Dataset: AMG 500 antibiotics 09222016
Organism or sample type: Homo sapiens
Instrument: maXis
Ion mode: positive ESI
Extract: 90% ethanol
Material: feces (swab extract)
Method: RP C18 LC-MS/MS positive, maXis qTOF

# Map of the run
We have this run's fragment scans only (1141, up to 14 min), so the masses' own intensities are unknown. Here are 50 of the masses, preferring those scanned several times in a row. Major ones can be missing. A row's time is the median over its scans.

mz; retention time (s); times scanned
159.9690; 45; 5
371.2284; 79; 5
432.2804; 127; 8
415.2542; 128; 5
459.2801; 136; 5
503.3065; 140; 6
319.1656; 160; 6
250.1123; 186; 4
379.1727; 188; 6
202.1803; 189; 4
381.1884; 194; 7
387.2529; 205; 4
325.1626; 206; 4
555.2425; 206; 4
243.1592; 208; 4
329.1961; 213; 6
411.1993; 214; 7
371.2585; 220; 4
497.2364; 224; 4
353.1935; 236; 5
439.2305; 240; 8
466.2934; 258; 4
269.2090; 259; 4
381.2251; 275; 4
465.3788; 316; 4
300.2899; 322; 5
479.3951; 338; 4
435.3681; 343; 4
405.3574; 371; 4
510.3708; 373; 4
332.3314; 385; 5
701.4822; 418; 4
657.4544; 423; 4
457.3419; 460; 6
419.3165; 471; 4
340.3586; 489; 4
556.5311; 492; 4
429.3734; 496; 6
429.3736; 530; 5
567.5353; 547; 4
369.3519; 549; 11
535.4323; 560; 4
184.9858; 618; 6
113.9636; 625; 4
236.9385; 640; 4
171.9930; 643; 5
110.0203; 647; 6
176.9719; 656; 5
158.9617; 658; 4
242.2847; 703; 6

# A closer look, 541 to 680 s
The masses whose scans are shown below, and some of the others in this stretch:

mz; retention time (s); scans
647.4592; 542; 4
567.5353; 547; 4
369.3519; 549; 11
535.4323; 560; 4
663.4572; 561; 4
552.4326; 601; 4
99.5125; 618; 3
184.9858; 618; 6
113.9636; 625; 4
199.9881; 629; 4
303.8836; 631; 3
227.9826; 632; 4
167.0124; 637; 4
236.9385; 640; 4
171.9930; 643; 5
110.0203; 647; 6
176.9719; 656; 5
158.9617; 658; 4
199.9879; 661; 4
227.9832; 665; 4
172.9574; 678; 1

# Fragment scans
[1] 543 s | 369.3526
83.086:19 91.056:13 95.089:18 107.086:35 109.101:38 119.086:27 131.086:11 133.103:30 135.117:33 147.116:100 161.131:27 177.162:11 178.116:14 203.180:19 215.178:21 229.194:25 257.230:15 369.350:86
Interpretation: The ion is C27H45+. Confidence 0.99.
Annotated peaks: 369.350 = C27H45+ (precursor) | 229.194 = C17H25+ | 215.178 = C16H23+ | 203.180 = C15H23+ | 147.116 = C11H15+ | 135.117 = C10H15+ | 131.086 = C10H11+ | 119.086 = C9H11+ | 109.101 = C8H13+ | 107.086 = C8H11+ | 83.086 = C6H11+

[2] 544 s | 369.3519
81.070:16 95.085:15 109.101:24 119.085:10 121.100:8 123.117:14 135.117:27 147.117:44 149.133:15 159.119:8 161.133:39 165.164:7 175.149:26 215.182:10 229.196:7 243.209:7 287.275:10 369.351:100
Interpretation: The ion is C27H45+. Confidence 1.00. Likely class: Steroids and steroid derivatives.
Annotated peaks: 369.351 = C27H45+ (precursor) | 287.275 = C21H35+ (C6H10 lost) | 243.209 = C18H27+ | 229.196 = C17H25+ | 165.164 = C12H21+ | 161.133 = C12H17+ | 149.133 = C11H17+ | 147.117 = C11H15+ | 135.117 = C10H15+ | 123.117 = C9H15+ | 121.100 = C9H13+ | 119.085 = C9H11+ | 109.101 = C8H13+ | 95.085 = C7H11+ | 81.070 = C6H9+

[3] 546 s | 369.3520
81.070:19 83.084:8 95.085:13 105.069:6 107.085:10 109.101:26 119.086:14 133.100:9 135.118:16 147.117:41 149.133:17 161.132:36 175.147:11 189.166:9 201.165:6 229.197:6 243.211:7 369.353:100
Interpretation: The ion is C27H45+. Confidence 1.00. Likely class: Steroids and steroid derivatives.
Annotated peaks: 369.353 = C27H45+ (precursor) | 243.211 = C18H27+ | 161.132 = C12H17+ | 149.133 = C11H17+ | 147.117 = C11H15+ | 135.118 = C10H15+ | 119.086 = C9H11+ | 109.101 = C8H13+ | 107.085 = C8H11+ | 105.069 = C8H9+ | 95.085 = C7H11+ | 83.084 = C6H11+ | 81.070 = C6H9+

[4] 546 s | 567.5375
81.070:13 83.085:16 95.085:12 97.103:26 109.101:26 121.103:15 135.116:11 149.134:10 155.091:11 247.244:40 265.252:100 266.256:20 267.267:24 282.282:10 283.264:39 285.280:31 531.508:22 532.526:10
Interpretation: The ion is C36H71O4+. Confidence 1.00.
Annotated peaks: 285.280 = C18H37O2+ | 283.264 = C18H35O2+ | 267.267 = C18H35O+ | 265.252 = C18H33O+ | 247.244 = C18H31+ | 109.101 = C8H13+ | 95.085 = C7H11+ | 83.085 = C6H11+ | 81.070 = C6H9+

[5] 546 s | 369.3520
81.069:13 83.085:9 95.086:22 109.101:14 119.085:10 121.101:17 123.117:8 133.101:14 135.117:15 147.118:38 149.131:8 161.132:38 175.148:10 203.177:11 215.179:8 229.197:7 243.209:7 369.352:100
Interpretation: The ion is C27H45+. Confidence 1.00.
Annotated peaks: 369.352 = C27H45+ (precursor) | 243.209 = C18H27+ | 215.179 = C16H23+ | 175.148 = C13H19+ | 161.132 = C12H17+ | 149.131 = C11H17+ | 147.118 = C11H15+ | 135.117 = C10H15+ | 133.101 = C10H13+ | 123.117 = C9H15+ | 121.101 = C9H13+ | 119.085 = C9H11+ | 109.101 = C8H13+ | 95.086 = C7H11+ | 83.085 = C6H11+ | 81.069 = C6H9+

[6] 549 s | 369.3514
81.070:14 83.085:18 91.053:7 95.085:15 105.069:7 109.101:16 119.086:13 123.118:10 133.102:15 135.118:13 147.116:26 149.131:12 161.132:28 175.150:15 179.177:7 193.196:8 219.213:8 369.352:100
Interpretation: The ion is C27H45+. Confidence 1.00.
Annotated peaks: 369.352 = C27H45+ (precursor) | 193.196 = C14H25+ | 161.132 = C12H17+ | 147.116 = C11H15+ | 135.118 = C10H15+ | 133.102 = C10H13+ | 119.086 = C9H11+ | 109.101 = C8H13+ | 105.069 = C8H9+ | 95.085 = C7H11+ | 83.085 = C6H11+ | 81.070 = C6H9+

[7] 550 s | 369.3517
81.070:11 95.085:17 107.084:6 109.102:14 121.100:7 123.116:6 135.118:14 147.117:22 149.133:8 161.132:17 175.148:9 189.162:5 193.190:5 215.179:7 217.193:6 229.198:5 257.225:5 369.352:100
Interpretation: The ion is C27H45+. Confidence 1.00.
Annotated peaks: 369.352 = C27H45+ (precursor) | 257.225 = C19H29+ | 215.179 = C16H23+ | 175.148 = C13H19+ | 161.132 = C12H17+ | 147.117 = C11H15+ | 123.116 = C9H15+ | 121.100 = C9H13+ | 109.102 = C8H13+ | 107.084 = C8H11+ | 95.085 = C7H11+ | 81.070 = C6H9+

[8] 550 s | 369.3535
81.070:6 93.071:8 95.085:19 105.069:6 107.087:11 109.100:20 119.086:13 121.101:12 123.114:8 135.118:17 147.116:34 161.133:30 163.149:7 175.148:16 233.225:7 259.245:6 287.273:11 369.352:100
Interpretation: The ion is C27H45+. Confidence 1.00.
Annotated peaks: 369.352 = C27H45+ (precursor) | 287.273 = C21H35+ (C6H10 lost) | 233.225 = C17H29+ | 175.148 = C13H19+ | 161.133 = C12H17+ | 147.116 = C11H15+ | 135.118 = C10H15+ | 121.101 = C9H13+ | 119.086 = C9H11+ | 109.100 = C8H13+ | 105.069 = C8H9+ | 95.085 = C7H11+ | 93.071 = C7H9+ | 81.070 = C6H9+

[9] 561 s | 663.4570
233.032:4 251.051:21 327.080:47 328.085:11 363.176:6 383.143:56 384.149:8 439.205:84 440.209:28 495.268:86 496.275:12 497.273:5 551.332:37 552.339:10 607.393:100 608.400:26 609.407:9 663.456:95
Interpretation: Tris(2,4-di-tert-butylphenyl)phosphate, C42H63O4P, [M+H]+, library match (level 2). SMILES CC(C)(C)c1cc(C(C)(C)C)ccc1OP(=O)(Oc1ccc(C(C)(C)C)cc1C(C)(C)C)Oc1ccc(C(C)(C)C)cc1C(C)(C)C A positional isomer or stereoisomer could give the same spectrum.
Annotated peaks: 663.456 = C42H64O4P+ (precursor) | 608.400 = C38H57O4P+• | 607.393 = C38H56O4P+ (C4H8 lost) | 496.275 = C30H41O4P+• | 495.268 = C30H40O4P+ | 439.205 = C26H32O4P+ | 383.143 = C22H24O4P+

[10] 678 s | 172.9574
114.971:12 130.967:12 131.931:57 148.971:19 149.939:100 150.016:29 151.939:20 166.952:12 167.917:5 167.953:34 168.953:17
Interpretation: Reads as inorganic or metal-containing ion. Confidence 0.80.

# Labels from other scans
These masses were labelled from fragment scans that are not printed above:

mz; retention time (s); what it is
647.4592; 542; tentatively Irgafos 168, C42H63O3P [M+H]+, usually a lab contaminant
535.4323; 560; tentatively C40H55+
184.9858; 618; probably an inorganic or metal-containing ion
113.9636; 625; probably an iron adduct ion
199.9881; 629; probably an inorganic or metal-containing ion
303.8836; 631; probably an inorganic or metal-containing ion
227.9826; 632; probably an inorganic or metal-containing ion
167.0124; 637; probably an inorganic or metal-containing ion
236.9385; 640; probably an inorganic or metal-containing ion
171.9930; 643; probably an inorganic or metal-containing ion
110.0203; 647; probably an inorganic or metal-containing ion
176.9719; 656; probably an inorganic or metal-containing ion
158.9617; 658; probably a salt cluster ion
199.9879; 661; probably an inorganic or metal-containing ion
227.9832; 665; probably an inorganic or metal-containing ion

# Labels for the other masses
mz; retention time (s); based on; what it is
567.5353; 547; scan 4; C36H71O4+
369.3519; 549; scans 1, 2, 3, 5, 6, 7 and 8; C27H45+
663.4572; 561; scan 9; putatively Tris(2,4-di-tert-butylphenyl)phosphate, C42H63O4P [M+H]+, usually a lab contaminant
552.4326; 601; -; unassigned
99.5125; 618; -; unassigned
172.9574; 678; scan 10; probably an inorganic or metal-containing ion